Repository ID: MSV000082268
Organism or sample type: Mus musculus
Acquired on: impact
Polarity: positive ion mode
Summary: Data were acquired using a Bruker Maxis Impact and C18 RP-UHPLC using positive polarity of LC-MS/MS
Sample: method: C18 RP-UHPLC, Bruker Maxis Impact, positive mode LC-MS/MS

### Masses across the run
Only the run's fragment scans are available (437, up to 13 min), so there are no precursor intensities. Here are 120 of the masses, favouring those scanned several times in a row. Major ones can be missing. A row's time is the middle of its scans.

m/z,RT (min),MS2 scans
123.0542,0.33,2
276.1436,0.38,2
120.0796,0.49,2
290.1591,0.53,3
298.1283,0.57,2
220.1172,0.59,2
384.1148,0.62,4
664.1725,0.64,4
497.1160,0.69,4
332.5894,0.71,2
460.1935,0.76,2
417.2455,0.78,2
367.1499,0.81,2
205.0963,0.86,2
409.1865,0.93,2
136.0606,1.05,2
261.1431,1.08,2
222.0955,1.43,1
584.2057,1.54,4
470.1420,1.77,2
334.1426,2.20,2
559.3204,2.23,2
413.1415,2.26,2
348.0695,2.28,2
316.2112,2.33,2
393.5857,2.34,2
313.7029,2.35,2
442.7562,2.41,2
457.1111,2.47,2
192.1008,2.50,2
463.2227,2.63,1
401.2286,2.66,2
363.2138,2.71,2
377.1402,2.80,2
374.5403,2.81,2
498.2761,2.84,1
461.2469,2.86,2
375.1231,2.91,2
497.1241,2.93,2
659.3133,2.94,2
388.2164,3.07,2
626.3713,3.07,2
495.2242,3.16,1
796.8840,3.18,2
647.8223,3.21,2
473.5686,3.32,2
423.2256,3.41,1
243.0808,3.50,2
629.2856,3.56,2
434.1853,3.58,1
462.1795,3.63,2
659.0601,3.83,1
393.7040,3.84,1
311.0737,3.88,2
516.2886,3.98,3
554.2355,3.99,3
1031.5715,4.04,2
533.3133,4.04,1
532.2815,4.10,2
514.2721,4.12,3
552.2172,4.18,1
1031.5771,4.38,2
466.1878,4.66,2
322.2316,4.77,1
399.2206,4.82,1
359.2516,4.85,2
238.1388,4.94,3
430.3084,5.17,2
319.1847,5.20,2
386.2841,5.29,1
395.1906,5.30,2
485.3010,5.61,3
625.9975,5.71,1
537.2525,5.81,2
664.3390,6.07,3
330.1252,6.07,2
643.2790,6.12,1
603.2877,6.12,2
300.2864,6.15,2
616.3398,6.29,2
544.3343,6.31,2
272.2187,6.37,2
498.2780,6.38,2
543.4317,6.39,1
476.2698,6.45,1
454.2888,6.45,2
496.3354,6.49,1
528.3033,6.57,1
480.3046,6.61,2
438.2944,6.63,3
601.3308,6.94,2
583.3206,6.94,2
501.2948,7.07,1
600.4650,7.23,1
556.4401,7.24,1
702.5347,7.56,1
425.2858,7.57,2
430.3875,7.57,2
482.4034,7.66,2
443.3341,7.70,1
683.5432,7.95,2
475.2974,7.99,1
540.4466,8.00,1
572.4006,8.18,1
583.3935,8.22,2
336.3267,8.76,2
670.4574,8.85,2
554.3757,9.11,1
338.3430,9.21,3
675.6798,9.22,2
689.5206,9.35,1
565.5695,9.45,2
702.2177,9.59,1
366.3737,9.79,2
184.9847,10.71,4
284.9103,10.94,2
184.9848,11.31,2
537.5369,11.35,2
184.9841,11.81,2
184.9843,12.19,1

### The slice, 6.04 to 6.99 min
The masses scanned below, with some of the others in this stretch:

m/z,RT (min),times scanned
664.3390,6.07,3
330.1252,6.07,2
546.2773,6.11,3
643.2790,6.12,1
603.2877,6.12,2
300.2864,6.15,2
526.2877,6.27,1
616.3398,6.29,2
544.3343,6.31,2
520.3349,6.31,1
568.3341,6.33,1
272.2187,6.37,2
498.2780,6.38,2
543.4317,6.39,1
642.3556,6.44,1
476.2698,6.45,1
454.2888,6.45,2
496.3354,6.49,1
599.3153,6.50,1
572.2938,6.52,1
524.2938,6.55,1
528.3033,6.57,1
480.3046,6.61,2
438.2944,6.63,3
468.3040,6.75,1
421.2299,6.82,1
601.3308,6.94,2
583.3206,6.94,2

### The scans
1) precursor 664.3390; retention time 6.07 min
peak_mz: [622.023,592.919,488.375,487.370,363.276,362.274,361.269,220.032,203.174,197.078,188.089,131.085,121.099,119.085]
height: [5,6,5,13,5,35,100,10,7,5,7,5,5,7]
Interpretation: Ion formula probably C31H55NO12P+.
Fragment ions: 361.269 C23H37O3+ | 197.078 C10H13O4+ | 188.089 C8H14NO4+ | 131.085 C10H11+ | 121.099 C9H13+ | 119.085 C9H11+

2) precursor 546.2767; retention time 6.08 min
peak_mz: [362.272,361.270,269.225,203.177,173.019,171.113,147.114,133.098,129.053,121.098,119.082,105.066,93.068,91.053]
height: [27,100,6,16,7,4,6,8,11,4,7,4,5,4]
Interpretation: Ion formula C26H45NO9P+; adduct and structure open. Class: Glycerophospholipids.
Fragment ions: 361.270 C23H37O3+ | 269.225 C20H29+ | 203.177 C15H23+ | 173.019 C3H10O6P+ | 147.114 C11H15+ | 133.098 C10H13+ | 129.053 C6H9O3+ | 93.068 C7H9+ | 91.053 C7H7+

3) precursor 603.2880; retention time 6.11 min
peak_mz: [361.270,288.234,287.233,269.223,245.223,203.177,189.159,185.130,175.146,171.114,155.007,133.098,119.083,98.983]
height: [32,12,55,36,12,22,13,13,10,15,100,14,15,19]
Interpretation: Ion formula probably C29H48O11P+.
Fragment ions: 361.270 C23H37O3+ | 287.233 C20H31O+ | 269.223 C20H29+ | 245.223 C18H29+ | 203.177 C15H23+ | 185.130 C14H17+ | 175.146 C13H19+ | 171.114 C13H15+ | 155.007 C3H8O5P+ | 98.983 H4O4P+

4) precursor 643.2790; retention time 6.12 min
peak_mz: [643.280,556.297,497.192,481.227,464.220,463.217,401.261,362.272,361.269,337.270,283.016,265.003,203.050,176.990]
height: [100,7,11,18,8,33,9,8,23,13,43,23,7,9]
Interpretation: Tentatively the lipid LPI 20:4 (C29H49O12P, [M+Na]+).
Fragment ions: 643.280 C29H49NaO12P+ precursor | 481.227 C23H39NaO7P+ | 463.217 C23H37NaO6P+ | 203.050 C6H12NaO6+ | 176.990 C3H7NaO5P+

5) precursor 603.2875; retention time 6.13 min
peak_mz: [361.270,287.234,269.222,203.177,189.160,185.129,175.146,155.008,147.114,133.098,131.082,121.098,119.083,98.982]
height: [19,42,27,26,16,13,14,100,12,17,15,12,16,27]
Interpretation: Ion formula probably C29H48O11P+.
Fragment ions: 361.270 C23H37O3+ | 287.234 C20H31O+ | 269.222 C20H29+ | 203.177 C15H23+ | 185.129 C14H17+ | 175.146 C13H19+ | 155.008 C3H8O5P+ | 147.114 C11H15+ | 121.098 C9H13+ | 119.083 C9H11+ | 98.982 H4O4P+

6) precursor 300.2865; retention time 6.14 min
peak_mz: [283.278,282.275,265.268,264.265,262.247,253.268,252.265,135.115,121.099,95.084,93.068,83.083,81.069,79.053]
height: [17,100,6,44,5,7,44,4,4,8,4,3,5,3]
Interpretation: Best formula C18H37NO2 as [M+H]+; not identified further.
Fragment ions: 282.275 C18H36NO+ | 264.265 C18H34N+ | 252.265 C17H34N+ | 135.115 C10H15+ | 121.099 C9H13+ | 95.084 C7H11+ | 81.069 C6H9+

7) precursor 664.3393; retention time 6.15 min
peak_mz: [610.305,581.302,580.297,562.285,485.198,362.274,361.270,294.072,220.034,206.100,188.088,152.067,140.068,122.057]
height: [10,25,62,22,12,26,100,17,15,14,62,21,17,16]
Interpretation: Ion C31H55NO12P+, likely [M+H]+ of C31H54NO12P; structure open.
Ranked candidates for C31H54NO12P [M+H]+: CCCCCC=CCC=CCC=CCC=CCCCC(=O)OC(CO)COP(=O)(O)OCCNCC1(O)OCC(O)C(O)C1O (in silico) (0.13) | CCCCCC=CCC=CCC=CCC=CCCCC(=O)OCC(O)COP(=O)(O)OCCNCC1(O)OCC(O)C(O)C1O (in silico) (0.06) | none of these (0.81)
Fragment ions: 610.305 C31H49NO9P+ | 580.297 C30H47NO8P+ | 361.270 C23H37O3+ | 220.034 C7H11NO5P+ | 206.100 C8H16NO5+ | 188.088 C8H14NO4+ | 140.068 C7H10NO2+

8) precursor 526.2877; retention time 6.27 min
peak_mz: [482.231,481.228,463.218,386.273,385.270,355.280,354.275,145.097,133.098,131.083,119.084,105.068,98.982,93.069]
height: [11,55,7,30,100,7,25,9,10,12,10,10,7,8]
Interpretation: Lipid: LPE 22:6 (C27H44NO7P, [M+H]+).
Fragment ions: 481.228 C25H38O7P+ | 463.218 C25H36O6P+ | 385.270 C25H37O3+ | 133.098 C10H13+ | 131.083 C10H11+ | 119.084 C9H11+ | 105.068 C8H9+ | 98.982 H4O4P+ | 93.069 C7H9+

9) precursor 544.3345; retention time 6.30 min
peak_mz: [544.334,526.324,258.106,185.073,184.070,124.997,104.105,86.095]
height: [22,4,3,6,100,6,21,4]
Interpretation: Lipid: LPC 20:4 (C28H50NO7P, [M+H]+).
Fragment ions: 544.334 C28H51NO7P+ precursor | 526.324 C28H49NO6P+ | 184.070 C5H15NO4P+ | 124.997 C2H6O4P+ | 104.105 C5H14NO+

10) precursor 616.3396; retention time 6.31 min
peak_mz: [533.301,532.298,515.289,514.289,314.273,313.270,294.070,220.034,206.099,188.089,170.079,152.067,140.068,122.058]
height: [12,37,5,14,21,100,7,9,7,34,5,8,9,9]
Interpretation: Ion C27H55NO12P+, likely [M+H]+ of C27H54NO12P; structure open. Class: Glycerophospholipids.
Ranked candidates for C27H54NO12P [M+H]+: CCCCCCCCCCCCCCCC(=O)OCC(O)COP(=O)(O)OCCNCC1(O)OCC(O)C(O)C1O (0.41) | CCCCCCCCCCCCCCCC(=O)OC(CO)COP(=O)(O)OCCNCC1(O)OCC(O)C(O)C1O (0.13) | none of these (0.46)
Fragment ions: 532.298 C26H47NO8P+ | 514.289 C26H45NO7P+ | 313.270 C19H37O3+ | 294.070 C10H17NO7P+ | 220.034 C7H11NO5P+ | 206.099 C8H16NO5+ | 188.089 C8H14NO4+ | 170.079 C8H12NO3+ | 140.068 C7H10NO2+ | 122.058 C7H8NO+

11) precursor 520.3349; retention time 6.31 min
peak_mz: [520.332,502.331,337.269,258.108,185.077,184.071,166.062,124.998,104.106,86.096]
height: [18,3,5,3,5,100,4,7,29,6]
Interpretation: Level 3: LPC 18:2 | C26H50NO7P | [M+H]+.
Fragment ions: 520.332 C26H51NO7P+ precursor | 337.269 C21H37O3+ | 184.071 C5H15NO4P+ | 124.998 C2H6O4P+ | 104.106 C5H14NO+ | 86.096 C5H12N+

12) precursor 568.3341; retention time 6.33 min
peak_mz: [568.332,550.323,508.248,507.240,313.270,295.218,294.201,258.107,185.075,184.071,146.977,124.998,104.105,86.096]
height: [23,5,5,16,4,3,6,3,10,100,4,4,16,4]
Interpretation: Probably LPC 22:6, C30H50NO7P, as [M+H]+.
Fragment ions: 568.332 C30H51NO7P+ precursor | 550.323 C30H49NO6P+ | 313.270 C19H37O3+ | 184.071 C5H15NO4P+ | 104.105 C5H14NO+

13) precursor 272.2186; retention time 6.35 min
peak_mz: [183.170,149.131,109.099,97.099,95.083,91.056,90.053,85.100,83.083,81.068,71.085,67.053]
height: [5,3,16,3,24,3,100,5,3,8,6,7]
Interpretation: Ion formula C15H30NO3+; adduct and structure open. Class: Carboxylic acids and derivatives. A better scan would help confirm this.
Fragment ions: 109.099 C8H13+ | 95.083 C7H11+ | 90.053 C3H8NO2+ | 85.100 C6H13+ | 81.068 C6H9+ | 71.085 C5H11+ | 67.053 C5H7+

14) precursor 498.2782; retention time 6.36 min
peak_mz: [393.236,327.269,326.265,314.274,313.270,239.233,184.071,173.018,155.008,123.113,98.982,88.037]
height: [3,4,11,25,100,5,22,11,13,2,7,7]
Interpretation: Probably LPS 16:0, C22H44NO9P, as [M+H]+.
Fragment ions: 326.265 C19H36NO3+ | 313.270 C19H37O3+ | 239.233 C16H31O+ | 184.071 C5H15NO4P+ | 173.018 C3H10O6P+ | 155.008 C3H8O5P+ | 98.982 H4O4P+ | 88.037 C3H6NO2+

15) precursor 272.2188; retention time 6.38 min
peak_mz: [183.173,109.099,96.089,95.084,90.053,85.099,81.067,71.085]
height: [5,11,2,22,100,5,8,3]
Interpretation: Ion formula C15H30NO3+; adduct and structure open. Class: Carboxylic acids and derivatives. A better scan would help confirm this.
Fragment ions: 183.173 C12H23O+ | 109.099 C8H13+ | 95.084 C7H11+ | 90.053 C3H8NO2+ | 85.099 C6H13+

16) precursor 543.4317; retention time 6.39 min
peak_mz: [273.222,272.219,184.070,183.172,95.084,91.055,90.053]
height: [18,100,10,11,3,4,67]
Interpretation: Ion formula C30H59N2O6+; adduct and structure open.
Fragment ions: 272.219 C15H30NO3+ | 183.172 C12H23O+ | 90.053 C3H8NO2+

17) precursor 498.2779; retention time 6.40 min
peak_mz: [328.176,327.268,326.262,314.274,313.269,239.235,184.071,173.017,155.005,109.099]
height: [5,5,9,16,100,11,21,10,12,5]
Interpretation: Probably LPS 16:0, C22H44NO9P, as [M+H]+.
Fragment ions: 313.269 C19H37O3+ | 239.235 C16H31O+ | 184.071 C5H15NO4P+ | 109.099 C8H13+

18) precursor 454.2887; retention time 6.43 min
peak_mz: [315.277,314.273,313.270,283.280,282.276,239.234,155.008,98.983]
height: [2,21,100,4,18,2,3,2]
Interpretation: LPE 16:0, C21H44NO7P, [M+H]+; lysophosphatidylethanolamine by its class-specific fragments.
Fragment ions: 313.270 C19H37O3+ | 282.276 C18H36NO+

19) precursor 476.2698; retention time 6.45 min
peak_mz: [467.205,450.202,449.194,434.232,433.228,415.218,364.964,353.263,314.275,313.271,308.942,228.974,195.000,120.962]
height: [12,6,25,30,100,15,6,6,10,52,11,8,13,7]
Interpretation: Appears at about the same time as scan 18, and together they fit one molecule, C21H44NO7P, as [M+H]+ there and [M+Na]+ here. Tentatively the lipid LPE 16:0 (C21H44NO7P, [M+Na]+).
Fragment ions: 433.228 C19H39NaO7P+ | 415.218 C19H37NaO6P+ | 353.263 C19H38NaO4+ | 313.271 C19H37O3+

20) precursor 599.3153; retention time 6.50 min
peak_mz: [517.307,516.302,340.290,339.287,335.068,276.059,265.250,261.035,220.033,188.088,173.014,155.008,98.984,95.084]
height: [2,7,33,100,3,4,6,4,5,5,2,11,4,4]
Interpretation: Ion C27H52O12P+, likely [M+H]+ of C27H51O12P; structure open. Class: Glycerophospholipids.
Fragment ions: 339.287 C21H39O3+ | 265.250 C18H33O+ | 155.008 C3H8O5P+ | 95.084 C7H11+

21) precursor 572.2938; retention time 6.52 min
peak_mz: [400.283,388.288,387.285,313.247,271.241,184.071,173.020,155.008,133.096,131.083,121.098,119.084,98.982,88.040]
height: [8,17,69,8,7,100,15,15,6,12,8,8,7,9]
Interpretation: Tentatively the lipid LPS 22:5 (C28H46NO9P, [M+H]+).
Fragment ions: 387.285 C25H39O3+ | 313.247 C22H33O+ | 271.241 C20H31+ | 184.071 C5H15NO4P+ | 155.008 C3H8O5P+ | 131.083 C10H11+ | 119.084 C9H11+ | 98.982 H4O4P+ | 88.040 C3H6NO2+

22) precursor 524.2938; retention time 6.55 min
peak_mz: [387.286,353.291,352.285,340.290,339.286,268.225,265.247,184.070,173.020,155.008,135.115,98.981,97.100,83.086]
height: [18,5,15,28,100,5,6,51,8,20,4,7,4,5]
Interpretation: Tentatively the lipid LPS 18:1 (C24H46NO9P, [M+H]+).
Fragment ions: 352.285 C21H38NO3+ | 339.286 C21H39O3+ | 268.225 C16H30NO2+ | 184.070 C5H15NO4P+ | 155.008 C3H8O5P+ | 135.115 C10H15+ | 97.100 C7H13+ | 83.086 C6H11+

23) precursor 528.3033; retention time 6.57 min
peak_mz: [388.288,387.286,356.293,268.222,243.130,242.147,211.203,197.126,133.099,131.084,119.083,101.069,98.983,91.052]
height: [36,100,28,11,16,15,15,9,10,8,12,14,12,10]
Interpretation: Fragments are those of a lysophosphatidylethanolamine. Mass fits LPE 22:5, C27H46NO7P, as [M+H]+.
Fragment ions: 387.286 C25H39O3+ | 356.293 C24H38NO+ | 268.222 C16H30NO2+ | 242.147 C9H25NO4P+ | 211.203 C14H27O+ | 197.126 C8H22O3P+ | 133.099 C10H13+ | 131.084 C10H11+ | 119.083 C9H11+ | 98.983 H4O4P+ | 91.052 C7H7+

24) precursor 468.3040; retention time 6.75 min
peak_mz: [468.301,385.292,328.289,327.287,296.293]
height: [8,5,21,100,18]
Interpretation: Ion formula C22H47NO7P+; adduct and structure open. Class: Glycerophospholipids.
Fragment ions: 468.301 C22H47NO7P+ precursor | 327.287 C20H39O3+ | 296.293 C19H38NO+

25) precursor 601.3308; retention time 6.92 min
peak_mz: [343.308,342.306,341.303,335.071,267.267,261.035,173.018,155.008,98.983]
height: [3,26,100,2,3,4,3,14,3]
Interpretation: Probably LPI 18:0, C27H53O12P, as [M+H]+.
Fragment ions: 341.303 C21H41O3+ | 155.008 C3H8O5P+

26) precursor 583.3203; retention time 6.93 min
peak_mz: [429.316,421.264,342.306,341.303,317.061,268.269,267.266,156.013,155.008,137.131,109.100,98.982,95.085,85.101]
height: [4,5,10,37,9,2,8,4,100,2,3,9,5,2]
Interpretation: Probably LPI 18:0, C27H53O12P, as [M+H-H2O]+.
Fragment ions: 429.316 C24H45O6+ | 421.264 C21H42O6P+ | 341.303 C21H41O3+ | 267.266 C18H35O+ | 155.008 C3H8O5P+ | 98.982 H4O4P+ | 95.085 C7H11+

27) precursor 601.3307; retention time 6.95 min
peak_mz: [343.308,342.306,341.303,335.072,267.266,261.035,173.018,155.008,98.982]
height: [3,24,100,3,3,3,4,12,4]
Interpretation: Probably LPI 18:0, C27H53O12P, as [M+H]+.
Fragment ions: 341.303 C21H41O3+ | 155.008 C3H8O5P+

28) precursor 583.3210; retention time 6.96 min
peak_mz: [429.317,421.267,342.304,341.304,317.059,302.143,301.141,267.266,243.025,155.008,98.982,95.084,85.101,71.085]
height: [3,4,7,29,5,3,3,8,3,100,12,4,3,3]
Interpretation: Probably LPI 18:0, C27H53O12P, as [M+H-H2O]+.
Fragment ions: 421.267 C21H42O6P+ | 341.304 C21H41O3+ | 267.266 C18H35O+ | 155.008 C3H8O5P+ | 98.982 H4O4P+

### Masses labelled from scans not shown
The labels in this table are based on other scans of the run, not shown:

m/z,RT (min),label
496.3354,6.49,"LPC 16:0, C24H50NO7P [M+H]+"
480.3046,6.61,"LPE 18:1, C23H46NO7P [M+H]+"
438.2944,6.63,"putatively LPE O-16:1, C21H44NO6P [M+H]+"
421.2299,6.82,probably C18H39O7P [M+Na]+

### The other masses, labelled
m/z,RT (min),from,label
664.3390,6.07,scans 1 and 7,probably C31H54NO12P [M+H]+
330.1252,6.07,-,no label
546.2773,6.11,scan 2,C26H45NO9P+
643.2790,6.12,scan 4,"tentatively LPI 20:4, C29H49O12P [M+Na]+"
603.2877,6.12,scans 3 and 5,tentatively C29H48O11P+
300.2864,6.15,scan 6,probably C18H37NO2 [M+H]+
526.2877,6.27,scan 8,"LPE 22:6, C27H44NO7P [M+H]+"
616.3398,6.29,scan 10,probably C27H54NO12P [M+H]+
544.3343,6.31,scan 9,"LPC 20:4, C28H50NO7P [M+H]+"
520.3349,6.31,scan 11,"LPC 18:2, C26H50NO7P [M+H]+"
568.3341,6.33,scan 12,"likely LPC 22:6, C30H50NO7P [M+H]+"
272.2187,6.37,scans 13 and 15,probably C15H30NO3+
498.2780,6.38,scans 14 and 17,"likely LPS 16:0, C22H44NO9P [M+H]+"
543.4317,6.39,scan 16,C30H59N2O6+
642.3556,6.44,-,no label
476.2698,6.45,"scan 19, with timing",probably [M+Na]+ of the molecule that gives 454.2888 (LPE 16:0)
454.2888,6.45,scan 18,"LPE 16:0, C21H44NO7P [M+H]+"
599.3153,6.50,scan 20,probably C27H51O12P [M+H]+
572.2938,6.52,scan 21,"tentatively LPS 22:5, C28H46NO9P [M+H]+"
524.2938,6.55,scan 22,"tentatively LPS 18:1, C24H46NO9P [M+H]+"
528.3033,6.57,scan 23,"LPE 22:5, C27H46NO7P [M+H]+"
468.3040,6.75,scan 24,C22H47NO7P+
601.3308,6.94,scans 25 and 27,"likely LPI 18:0, C27H53O12P [M+H]+"
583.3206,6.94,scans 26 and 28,"likely LPI 18:0, C27H53O12P [M+H-H2O]+"

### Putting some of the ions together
- At 6.45 min, 2 masses probably come from one molecule, LPE 16:0 (C21H44NO7P): 454.2888 [M+H]+ and 476.2698 [M+Na]+.